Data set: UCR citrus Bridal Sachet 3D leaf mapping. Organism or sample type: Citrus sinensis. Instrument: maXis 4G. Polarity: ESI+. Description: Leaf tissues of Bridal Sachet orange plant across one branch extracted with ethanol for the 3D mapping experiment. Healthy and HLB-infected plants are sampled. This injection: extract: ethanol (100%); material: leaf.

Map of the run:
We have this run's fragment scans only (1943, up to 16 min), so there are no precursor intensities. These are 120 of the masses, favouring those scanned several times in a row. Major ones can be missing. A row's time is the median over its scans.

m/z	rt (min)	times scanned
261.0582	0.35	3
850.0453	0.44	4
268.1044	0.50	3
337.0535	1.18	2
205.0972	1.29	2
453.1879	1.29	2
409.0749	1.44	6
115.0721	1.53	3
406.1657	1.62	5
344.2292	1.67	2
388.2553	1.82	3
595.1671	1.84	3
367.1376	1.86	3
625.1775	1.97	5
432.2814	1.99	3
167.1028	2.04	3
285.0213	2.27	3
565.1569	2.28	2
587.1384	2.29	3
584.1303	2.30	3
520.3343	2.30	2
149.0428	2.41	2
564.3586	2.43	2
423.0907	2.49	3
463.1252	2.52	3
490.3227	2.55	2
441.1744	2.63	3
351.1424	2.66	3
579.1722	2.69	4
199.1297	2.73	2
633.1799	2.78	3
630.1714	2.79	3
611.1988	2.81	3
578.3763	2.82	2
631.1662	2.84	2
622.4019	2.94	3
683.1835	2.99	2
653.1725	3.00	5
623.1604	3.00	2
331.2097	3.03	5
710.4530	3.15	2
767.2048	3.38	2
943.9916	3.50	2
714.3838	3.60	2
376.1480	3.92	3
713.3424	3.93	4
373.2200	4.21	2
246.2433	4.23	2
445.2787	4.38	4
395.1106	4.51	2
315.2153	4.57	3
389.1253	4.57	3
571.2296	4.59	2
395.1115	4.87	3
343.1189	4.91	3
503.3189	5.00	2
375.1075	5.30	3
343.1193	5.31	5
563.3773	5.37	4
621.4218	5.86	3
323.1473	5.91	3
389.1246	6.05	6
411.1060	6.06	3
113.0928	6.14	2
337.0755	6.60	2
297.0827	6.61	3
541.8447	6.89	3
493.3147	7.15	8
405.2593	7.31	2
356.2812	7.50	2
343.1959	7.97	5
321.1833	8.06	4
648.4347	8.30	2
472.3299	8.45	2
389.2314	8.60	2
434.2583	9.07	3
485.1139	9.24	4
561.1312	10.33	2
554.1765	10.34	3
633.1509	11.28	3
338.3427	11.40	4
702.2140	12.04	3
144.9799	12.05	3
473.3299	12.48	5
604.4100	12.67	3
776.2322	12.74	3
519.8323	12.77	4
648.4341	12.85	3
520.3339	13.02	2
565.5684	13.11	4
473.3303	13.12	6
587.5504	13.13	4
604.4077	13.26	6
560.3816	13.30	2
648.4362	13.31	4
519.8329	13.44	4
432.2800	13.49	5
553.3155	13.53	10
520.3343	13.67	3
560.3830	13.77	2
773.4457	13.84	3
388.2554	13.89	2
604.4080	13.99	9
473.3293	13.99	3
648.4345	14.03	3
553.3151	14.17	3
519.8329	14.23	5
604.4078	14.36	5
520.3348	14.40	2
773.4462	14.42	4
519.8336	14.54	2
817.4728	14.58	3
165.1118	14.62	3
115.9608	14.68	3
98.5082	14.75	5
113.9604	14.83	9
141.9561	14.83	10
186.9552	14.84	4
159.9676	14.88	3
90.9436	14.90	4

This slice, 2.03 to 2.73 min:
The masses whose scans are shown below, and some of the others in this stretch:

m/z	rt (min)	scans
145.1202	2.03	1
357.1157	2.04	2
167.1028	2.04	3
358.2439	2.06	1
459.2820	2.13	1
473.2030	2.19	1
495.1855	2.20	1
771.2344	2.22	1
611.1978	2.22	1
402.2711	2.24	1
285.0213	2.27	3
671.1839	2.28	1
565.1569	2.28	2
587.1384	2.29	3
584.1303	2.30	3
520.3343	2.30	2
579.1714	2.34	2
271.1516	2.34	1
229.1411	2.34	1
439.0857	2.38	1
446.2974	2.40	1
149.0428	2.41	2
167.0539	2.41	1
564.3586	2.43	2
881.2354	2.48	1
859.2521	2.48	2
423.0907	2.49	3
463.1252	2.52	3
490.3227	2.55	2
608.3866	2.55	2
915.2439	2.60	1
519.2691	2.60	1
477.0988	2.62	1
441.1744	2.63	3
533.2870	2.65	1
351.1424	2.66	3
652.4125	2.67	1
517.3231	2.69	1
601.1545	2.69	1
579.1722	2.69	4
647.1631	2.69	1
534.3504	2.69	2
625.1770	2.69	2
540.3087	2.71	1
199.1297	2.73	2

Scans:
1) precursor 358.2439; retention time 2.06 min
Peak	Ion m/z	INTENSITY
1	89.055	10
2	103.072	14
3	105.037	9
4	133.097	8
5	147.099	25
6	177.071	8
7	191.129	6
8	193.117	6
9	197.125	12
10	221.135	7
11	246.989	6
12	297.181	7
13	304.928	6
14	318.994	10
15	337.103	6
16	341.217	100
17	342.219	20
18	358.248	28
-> C15H36NO8+; most likely C15H32O8 as [M+NH4]+. No structure assigned. This scan alone may not settle the call. Estimated probability 0.92.
Peak formulas, by exact mass: 341.217 C15H33O8+
Possible structures for C15H32O8 [M+NH4]+ (probability): 40% COCCOCCOCCOCCOCCOCCOCCO; 22% OCCCOCCOCCOCCOCCOCCOCCO; 3% CC(O)COCCOCCOCCOCCOCCOCCO; 35% none of these

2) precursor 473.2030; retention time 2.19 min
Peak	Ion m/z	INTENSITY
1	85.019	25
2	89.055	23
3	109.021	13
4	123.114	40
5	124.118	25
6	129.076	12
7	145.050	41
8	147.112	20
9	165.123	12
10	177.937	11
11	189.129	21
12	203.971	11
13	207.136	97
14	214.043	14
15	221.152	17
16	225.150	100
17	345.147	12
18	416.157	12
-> Best ion formula, uncertain: C22H33O11+. This scan alone may not settle the call.

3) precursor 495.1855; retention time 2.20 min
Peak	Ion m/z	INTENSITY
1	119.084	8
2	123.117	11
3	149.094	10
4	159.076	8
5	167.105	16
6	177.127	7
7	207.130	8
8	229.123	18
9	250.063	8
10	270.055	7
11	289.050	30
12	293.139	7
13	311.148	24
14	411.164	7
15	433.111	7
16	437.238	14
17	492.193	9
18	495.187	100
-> Best ion formula, uncertain: C24H31O11+. This scan alone may not settle the call.

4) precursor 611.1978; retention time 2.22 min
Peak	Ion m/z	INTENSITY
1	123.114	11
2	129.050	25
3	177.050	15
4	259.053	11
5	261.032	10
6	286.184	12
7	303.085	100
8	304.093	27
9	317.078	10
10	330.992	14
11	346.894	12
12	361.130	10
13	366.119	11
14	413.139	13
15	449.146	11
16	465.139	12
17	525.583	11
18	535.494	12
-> Tentatively Hesperidin, COc1ccc(C2CC(=O)c3c(O)cc(OC4OC(COC5OC(C)C(O)C(O)C5O)C(O)C(O)C4O)cc3O2)cc1O or a related isomer (C28H34O15, [M+H]+). Estimated probability 0.56.
Peak formulas, by exact mass: 465.139 C22H25O11+; 361.130 C12H25O12+; 330.992 C11H7O12+; 317.078 C20H13O4+; 303.085 C16H15O6+
Possible structures for C28H34O15 [M+H]+ (probability): 10% Hesperidin, COc1ccc(C2CC(=O)c3c(O)cc(OC4OC(COC5OC(C)C(O)C(O)C5O)C(O)C(O)C4O)cc3O2)cc1O; 8% COc1cc(O)cc(C2CC(=O)c3c(O)cc(OC4OC(CO)C(O)C(O)C4OC4OC(C)C(O)C(O)C4O)cc3O2)c1; 3% Neohesperidin, COc1ccc(C2CC(=O)c3c(O)cc(OC4OC(CO)C(O)C(O)C4OC4OC(C)C(O)C(O)C4O)cc3O2)cc1O; 79% none of these

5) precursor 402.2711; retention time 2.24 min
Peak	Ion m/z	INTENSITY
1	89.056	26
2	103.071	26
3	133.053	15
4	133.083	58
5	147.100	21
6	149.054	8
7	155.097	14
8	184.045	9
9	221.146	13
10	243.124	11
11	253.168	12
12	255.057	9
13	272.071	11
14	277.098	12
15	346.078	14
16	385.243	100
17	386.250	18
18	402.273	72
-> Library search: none. Formula: undetermined. Neutral losses: NH3 to 385.243.

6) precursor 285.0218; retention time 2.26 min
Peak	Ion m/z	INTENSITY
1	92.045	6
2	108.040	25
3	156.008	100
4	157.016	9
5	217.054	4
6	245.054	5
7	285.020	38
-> Tentatively Sulfaclozine, Nc1ccc(S(=O)(=O)Nc2cncc(Cl)n2)cc1 (C10H9ClN4O2S, [M+H]+). This scan alone may not settle the call. Estimated probability 0.53.
Peak formulas, by exact mass: 285.020 C10H10ClN4O2S+ precursor; 217.054 C10H9N4S+; 157.016 C6H6ClN2O+
Possible structures for C10H9ClN4O2S [M+H]+ (probability): 53% Sulfaclozine, Nc1ccc(S(=O)(=O)Nc2cncc(Cl)n2)cc1; 29% Sulfachloropyridazine, Nc1ccc(S(=O)(=O)Nc2ccc(Cl)nn2)cc1; 4% sulfachlorpyrazine, Nc1ccc(S(=O)(=O)Nc2cnc(Cl)cn2)cc1; 14% none of these

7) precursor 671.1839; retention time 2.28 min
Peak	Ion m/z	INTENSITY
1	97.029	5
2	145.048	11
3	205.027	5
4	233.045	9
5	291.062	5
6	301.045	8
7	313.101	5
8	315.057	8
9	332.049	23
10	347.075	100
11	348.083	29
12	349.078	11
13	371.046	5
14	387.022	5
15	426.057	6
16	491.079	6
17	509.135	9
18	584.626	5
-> Tentatively COc1cc(-c2oc3cc(OC4OC(CO)C(O)C(O)C4O)c(OC)c(O)c3c(=O)c2OC2OC(CO)C(O)C(O)C2O)ccc1O or a related isomer (C29H34O18, [M+H]+). Estimated probability 0.51.
Peak formulas, by exact mass: 491.079 C22H19O13+; 371.046 C11H15O14+; 347.075 C17H15O8+; 315.057 C9H15O12+; 313.101 C25H13+; 291.062 C18H11O4+; 233.045 C12H9O5+; 145.048 C6H9O4+; 97.029 C5H5O2+

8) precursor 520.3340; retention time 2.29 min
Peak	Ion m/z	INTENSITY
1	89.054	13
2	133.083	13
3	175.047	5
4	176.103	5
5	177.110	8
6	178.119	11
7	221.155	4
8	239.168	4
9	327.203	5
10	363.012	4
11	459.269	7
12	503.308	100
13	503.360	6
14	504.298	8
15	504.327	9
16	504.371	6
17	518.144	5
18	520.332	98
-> Likely undecaethylene glycol, OCCOCCOCCOCCOCCOCCOCCOCCOCCOCCOCCO (C22H46O12, [M+NH4]+). This scan alone may not settle the call. Estimated probability 0.78.
Peak formulas, by exact mass: 520.332 C22H50NO12+ precursor; 504.298 C21H46NO12+; 503.308 C22H47O12+; 221.155 C14H21O2+; 177.110 C8H17O4+ (piece *CCOCCOCCOCCO)
Possible structures for C22H46O12 [M+NH4]+ (probability): 78% undecaethylene glycol, OCCOCCOCCOCCOCCOCCOCCOCCOCCOCCOCCO; 22% none of these

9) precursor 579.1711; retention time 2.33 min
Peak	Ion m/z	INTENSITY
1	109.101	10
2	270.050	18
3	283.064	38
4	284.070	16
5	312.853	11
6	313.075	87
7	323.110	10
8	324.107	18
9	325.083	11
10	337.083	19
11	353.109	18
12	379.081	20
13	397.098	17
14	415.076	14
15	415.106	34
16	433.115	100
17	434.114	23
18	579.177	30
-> Tentatively Vitexin-2''-O-rhamnoside, CC1OC(OC2C(c3c(O)cc(O)c4c(=O)cc(-c5ccc(O)cc5)oc34)OC(CO)C(O)C2O)C(O)C(O)C1O or a related isomer (C27H30O14, [M+H]+). Estimated probability 0.69. Class: Flavonoids.
Peak formulas, by exact mass: 433.115 C21H21O10+; 415.106 C14H23O14+; 415.076 C24H15O7+; 397.098 C14H21O13+; 353.109 C13H21O11+; 323.110 C16H19O7+; 313.075 C10H17O11+; 283.064 C9H15O10+; 109.101 C8H13+

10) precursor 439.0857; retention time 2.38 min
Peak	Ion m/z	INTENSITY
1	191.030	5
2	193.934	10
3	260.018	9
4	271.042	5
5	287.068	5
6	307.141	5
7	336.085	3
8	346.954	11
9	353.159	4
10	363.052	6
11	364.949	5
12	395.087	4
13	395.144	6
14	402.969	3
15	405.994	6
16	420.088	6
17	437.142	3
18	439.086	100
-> The ion is C17H20NaO12+. This ion alone may not settle the call.

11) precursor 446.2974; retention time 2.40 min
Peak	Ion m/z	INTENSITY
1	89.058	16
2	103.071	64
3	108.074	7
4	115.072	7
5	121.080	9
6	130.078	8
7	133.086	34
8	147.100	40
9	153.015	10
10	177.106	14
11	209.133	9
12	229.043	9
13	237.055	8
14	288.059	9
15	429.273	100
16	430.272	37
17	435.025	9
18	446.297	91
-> Best ion formula, uncertain: C19H44NO10+. This scan alone may not settle the call.

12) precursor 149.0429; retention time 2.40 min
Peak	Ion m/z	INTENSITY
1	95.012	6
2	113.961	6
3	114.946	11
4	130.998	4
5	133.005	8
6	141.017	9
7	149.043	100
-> Best ion formula, uncertain: C5H9O5+. This scan alone may not settle the call.

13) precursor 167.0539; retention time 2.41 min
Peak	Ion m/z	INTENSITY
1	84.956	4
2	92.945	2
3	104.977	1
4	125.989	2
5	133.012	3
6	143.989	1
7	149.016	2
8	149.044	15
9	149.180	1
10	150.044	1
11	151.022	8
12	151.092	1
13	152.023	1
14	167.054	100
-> C5H11O6+; most likely C5H10O6 as [M+H]+. No structure assigned. This scan alone may not settle the call. Estimated probability 0.77.
Peak formulas, by exact mass: 167.054 C5H11O6+ precursor; 151.022 C4H7O6+; 149.044 C5H9O5+; 133.012 C4H5O5+
Possible structures for C5H10O6 [M+H]+ (probability): 24% Xylonic acid, O=C(O)C(O)C(O)C(O)CO; 5% Xylan,Birch, OC1OC(O)C(O)C(O)C1O; 71% none of these

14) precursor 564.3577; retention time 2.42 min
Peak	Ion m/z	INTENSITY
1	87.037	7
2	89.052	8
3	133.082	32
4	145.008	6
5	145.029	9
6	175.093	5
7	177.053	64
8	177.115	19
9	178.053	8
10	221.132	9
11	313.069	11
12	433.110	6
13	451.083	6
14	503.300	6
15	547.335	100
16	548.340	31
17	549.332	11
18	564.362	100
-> Tentatively dodecaethylene glycol, OCCOCCOCCOCCOCCOCCOCCOCCOCCOCCOCCOCCO (C24H50O13, [M+NH4]+). Estimated probability 0.69.
Peak formulas, by exact mass: 564.362 C24H54NO13+ precursor; 547.335 C24H51O13+; 503.300 C22H47O12+; 221.132 C17H17+; 177.053 C10H9O3+; 145.029 C9H5O2+
Possible structures for C24H50O13 [M+NH4]+ (probability): 69% dodecaethylene glycol, OCCOCCOCCOCCOCCOCCOCCOCCOCCOCCOCCOCCO; 31% none of these

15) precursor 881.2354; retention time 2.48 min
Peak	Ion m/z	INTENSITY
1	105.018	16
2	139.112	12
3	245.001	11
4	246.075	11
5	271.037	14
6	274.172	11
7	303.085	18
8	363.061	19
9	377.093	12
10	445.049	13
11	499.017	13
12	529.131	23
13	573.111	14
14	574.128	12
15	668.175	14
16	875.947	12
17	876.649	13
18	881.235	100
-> Best ion formula, uncertain: C37H46NaO23+. This ion alone may not settle the call. Estimated probability 0.79.
Peak formulas, by exact mass: 881.235 C37H46NaO23+ precursor; 139.112 C9H15O+; 105.018 C3H5O4+

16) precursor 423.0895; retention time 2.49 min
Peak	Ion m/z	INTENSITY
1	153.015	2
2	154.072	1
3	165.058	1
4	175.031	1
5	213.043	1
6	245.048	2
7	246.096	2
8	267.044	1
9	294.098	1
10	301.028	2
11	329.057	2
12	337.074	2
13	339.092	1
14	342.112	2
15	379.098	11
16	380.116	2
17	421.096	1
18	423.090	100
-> Best ion formula, uncertain: C17H20NaO11+. This scan alone may not settle the call.

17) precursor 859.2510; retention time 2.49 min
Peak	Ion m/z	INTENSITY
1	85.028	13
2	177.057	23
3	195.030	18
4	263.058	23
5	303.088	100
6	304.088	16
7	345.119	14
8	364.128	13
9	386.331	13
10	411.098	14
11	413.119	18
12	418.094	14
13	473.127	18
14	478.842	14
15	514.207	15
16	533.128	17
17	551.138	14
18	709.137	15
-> Best ion formula, uncertain: C37H47O23+. Estimated probability 0.83.
Peak formulas, by exact mass: 709.137 C27H33O22+; 473.127 C20H25O13+; 345.119 C15H21O9+; 303.088 C16H15O6+; 263.058 C6H15O11+; 195.030 C9H7O5+; 85.028 C4H5O2+

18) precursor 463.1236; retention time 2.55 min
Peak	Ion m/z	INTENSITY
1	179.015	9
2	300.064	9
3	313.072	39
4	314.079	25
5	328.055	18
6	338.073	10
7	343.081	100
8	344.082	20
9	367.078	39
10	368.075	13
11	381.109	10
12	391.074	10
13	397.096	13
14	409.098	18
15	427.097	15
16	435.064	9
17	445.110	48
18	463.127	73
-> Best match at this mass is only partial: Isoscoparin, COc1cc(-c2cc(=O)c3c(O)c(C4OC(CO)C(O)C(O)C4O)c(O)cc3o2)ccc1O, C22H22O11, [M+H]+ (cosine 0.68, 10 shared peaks). Formula: undetermined. Neutral losses: H2O to 445.110.

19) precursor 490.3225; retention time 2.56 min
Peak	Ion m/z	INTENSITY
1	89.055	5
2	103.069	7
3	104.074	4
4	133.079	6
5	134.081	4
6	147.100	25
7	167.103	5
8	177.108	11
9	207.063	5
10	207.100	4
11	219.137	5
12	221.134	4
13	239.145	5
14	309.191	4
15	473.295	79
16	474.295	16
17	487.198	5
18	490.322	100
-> Tentatively COCCOCCOCCOCCOCCOCCOCCOCCOCCOCCO (C21H44O11, [M+NH4]+). This scan alone may not settle the call. Estimated probability 0.60.
Peak formulas, by exact mass: 490.322 C21H48NO11+ precursor; 473.295 C21H45O11+; 219.137 C14H19O2+; 207.100 C12H15O3+; 207.063 C11H11O4+; 147.100 C7H15O3+
Possible structures for C21H44O11 [M+NH4]+ (probability): 60% COCCOCCOCCOCCOCCOCCOCCOCCOCCOCCO; 40% none of these

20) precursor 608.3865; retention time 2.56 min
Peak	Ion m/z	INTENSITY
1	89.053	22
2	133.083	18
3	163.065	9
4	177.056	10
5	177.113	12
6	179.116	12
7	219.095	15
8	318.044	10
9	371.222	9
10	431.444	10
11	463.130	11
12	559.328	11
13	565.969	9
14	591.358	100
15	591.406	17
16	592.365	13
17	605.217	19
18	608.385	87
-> Best ion formula, uncertain: C26H58NO14+. This scan alone may not settle the call.

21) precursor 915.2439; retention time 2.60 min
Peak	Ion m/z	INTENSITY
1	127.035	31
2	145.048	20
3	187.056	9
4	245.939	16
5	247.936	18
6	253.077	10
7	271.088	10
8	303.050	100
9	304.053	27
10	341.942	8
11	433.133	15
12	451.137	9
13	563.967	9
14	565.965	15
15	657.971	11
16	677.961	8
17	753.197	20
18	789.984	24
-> Best ion formula, uncertain: C39H47O25+. This scan alone may not settle the call. Estimated probability 0.73.
Peak formulas, by exact mass: 451.137 C25H23O8+; 433.133 C18H25O12+; 303.050 C15H11O7+; 145.048 C6H9O4+

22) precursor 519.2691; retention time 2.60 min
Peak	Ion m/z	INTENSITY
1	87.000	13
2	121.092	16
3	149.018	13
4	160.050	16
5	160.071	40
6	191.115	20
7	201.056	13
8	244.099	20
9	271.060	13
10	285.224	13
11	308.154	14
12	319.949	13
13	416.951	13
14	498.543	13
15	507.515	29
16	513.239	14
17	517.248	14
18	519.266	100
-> Best ion formula, uncertain: C27H39N2O8+. This scan alone may not settle the call.

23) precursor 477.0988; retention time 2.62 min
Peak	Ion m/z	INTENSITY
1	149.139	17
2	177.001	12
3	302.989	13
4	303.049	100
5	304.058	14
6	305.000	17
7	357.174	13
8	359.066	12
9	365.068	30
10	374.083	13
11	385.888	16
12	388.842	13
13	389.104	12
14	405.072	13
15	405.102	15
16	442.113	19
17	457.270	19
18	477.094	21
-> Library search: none. Formula candidates: C14H23N4NaO11P+ 0.40. Small ions: 149.139 C5H17N4O+.

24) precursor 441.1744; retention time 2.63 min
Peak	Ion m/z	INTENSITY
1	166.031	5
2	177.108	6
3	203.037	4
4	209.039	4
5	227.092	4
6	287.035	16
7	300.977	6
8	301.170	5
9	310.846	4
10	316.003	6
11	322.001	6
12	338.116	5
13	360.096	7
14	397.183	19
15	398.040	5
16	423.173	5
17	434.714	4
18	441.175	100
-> Best ion formula, uncertain: C19H30NaO10+. This scan alone may not settle the call.

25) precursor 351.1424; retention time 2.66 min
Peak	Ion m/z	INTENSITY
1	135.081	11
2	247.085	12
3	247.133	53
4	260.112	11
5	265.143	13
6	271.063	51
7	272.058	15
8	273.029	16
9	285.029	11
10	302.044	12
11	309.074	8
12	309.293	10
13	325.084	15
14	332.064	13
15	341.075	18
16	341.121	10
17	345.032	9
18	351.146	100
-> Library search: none. Formula: undetermined. Neutral losses: C3H2O3 to 265.143.

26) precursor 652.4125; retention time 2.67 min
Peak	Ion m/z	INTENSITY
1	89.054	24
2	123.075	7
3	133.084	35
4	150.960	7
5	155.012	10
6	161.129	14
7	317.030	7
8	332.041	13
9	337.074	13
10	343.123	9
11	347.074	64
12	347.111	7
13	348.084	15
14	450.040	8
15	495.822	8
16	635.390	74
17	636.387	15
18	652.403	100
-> Best ion formula, uncertain: C28H62NO15+. This scan alone may not settle the call.

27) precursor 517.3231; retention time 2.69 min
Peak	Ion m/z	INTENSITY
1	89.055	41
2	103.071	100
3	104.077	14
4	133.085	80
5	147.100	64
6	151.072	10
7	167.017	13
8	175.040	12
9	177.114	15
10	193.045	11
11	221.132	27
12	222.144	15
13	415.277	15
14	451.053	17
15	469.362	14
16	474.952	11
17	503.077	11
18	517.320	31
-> Best ion formula, uncertain: C23H49O12+.

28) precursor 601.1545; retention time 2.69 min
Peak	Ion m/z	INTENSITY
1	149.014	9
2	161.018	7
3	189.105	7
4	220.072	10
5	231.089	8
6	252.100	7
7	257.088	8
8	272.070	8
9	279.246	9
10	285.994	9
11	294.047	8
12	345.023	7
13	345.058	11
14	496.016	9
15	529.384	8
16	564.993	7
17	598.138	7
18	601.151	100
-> Best ion formula, uncertain: C27H30NaO14+. This scan alone may not settle the call. Estimated probability 0.76.
Peak formulas, by exact mass: 601.151 C27H30NaO14+ precursor; 257.088 C8H17O9+
Possible structures for C27H30O14 [M+Na]+ (probability): 8% Rhoifolin, CC1OC(OC2C(Oc3cc(O)c4c(=O)cc(-c5ccc(O)cc5)oc4c3)OC(CO)C(O)C2O)C(O)C(O)C1O; 4% CC1OC(OC2C(Oc3c(O)cc4oc(-c5ccccc5)cc(=O)c4c3O)OC(CO)C(O)C2O)C(O)C(O)C1O; 4% CC1OC(OC2C(Oc3ccc(-c4coc5cc(O)cc(O)c5c4=O)cc3)OC(CO)C(O)C2O)C(O)C(O)C1O; 3% O=c1cc(-c2ccc(O)cc2)oc2cc(OC3OC(CO)C(O)C(O)C3OC3OCC(O)(CCO)C3O)cc(O)c12; 3% CC1OC(OC2C(CO)OC(Oc3ccc4c(=O)cc(-c5ccc(O)c(O)c5)oc4c3)C(O)C2O)C(O)C(O)C1O; 78% none of these

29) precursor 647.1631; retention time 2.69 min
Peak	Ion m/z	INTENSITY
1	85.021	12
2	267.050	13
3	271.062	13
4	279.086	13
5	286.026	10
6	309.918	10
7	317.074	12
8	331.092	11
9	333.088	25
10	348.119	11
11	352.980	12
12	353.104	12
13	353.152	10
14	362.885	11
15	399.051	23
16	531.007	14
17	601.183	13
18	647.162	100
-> Best ion formula, uncertain: C28H32NaO16+. This scan alone may not settle the call. Estimated probability 0.79.
Peak formulas, by exact mass: 647.162 C28H32NaO16+ precursor; 331.092 C19H16NaO4+; 279.086 C14H15O6+; 267.050 C12H11O7+
Possible structures for C28H32O16 [M+Na]+ (probability): 6% COc1cc(-c2oc3cc(OC4OC(COC5OC(C)C(O)C(O)C5O)C(O)C(O)C4O)cc(O)c3c(=O)c2O)ccc1O; 4% Isorhamnetin 3-O-neohesperidoside, COc1cc(-c2oc3cc(O)cc(O)c3c(=O)c2OC2OC(CO)C(O)C(O)C2OC2OC(C)C(O)C(O)C2O)ccc1O; 3% COc1ccc(-c2oc3cc(OC4OC(CO)C(O)C(O)C4OC4OC(C)C(O)C(O)C4O)cc(O)c3c(=O)c2O)cc1O; 87% none of these

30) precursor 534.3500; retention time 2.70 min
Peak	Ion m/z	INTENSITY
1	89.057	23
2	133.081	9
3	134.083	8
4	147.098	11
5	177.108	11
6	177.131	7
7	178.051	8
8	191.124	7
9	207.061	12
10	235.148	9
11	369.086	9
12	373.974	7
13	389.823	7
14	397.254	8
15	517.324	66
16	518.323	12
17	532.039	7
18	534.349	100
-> Best ion formula, uncertain: C23H52NO12+. This scan alone may not settle the call.

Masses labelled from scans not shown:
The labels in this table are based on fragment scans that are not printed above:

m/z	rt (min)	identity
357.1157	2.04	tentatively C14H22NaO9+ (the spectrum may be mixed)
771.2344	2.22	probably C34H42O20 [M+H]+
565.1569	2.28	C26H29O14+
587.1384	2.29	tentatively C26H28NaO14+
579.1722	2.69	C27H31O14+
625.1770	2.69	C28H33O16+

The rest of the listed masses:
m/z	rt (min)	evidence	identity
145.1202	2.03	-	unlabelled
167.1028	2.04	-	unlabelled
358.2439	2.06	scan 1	probably C15H32O8 [M+NH4]+, in a PEG-type series, so probably a contaminant
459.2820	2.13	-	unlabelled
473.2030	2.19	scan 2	tentatively C22H33O11+
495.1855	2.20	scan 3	tentatively C24H31O11+
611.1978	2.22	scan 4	tentatively Hesperidin or an isomer, C28H34O15 [M+H]+
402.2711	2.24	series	probably a PEG-type polymer or detergent, one of a series with steps of C2H4O
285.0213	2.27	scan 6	tentatively Sulfaclozine, C10H9ClN4O2S [M+H]+, often an added standard
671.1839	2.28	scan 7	tentatively COc1cc(-c2oc3cc(OC4OC(CO)C(O)C(O)C4O)c(OC)c(O)c3c(=O)c2OC2OC(CO)C(O)C(O)C2O)ccc1O or an isomer, C29H34O18 [M+H]+
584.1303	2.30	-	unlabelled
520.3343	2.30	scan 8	likely undecaethylene glycol, C22H46O12 [M+NH4]+, usually a lab contaminant
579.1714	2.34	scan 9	tentatively Vitexin-2''-O-rhamnoside or an isomer, C27H30O14 [M+H]+
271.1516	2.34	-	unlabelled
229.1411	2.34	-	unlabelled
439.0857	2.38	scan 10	probably C17H20NaO12+
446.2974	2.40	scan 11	tentatively C19H44NO10+, in a PEG-type series, so probably a contaminant
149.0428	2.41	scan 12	tentatively C5H9O5+
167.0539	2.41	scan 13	probably C5H10O6 [M+H]+
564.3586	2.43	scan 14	tentatively dodecaethylene glycol, C24H50O13 [M+NH4]+, usually a lab contaminant
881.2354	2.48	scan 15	tentatively C37H46NaO23+
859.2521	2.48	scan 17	tentatively C37H47O23+
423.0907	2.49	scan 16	tentatively C17H20NaO11+
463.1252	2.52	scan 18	unlabelled
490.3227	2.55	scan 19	tentatively COCCOCCOCCOCCOCCOCCOCCOCCOCCOCCO, C21H44O11 [M+NH4]+, usually a lab contaminant
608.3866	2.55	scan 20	tentatively C26H58NO14+
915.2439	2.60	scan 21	tentatively C39H47O25+
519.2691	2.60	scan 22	tentatively C27H39N2O8+
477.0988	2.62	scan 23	unlabelled
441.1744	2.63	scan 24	tentatively C19H30NaO10+
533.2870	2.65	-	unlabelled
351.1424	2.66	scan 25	unlabelled
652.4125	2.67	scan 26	tentatively C28H62NO15+
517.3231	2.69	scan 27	tentatively C23H49O12+
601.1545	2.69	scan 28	tentatively C27H30NaO14+
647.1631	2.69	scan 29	tentatively C28H32NaO16+
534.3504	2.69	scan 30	tentatively C23H52NO12+, in a PEG-type series, so probably a contaminant
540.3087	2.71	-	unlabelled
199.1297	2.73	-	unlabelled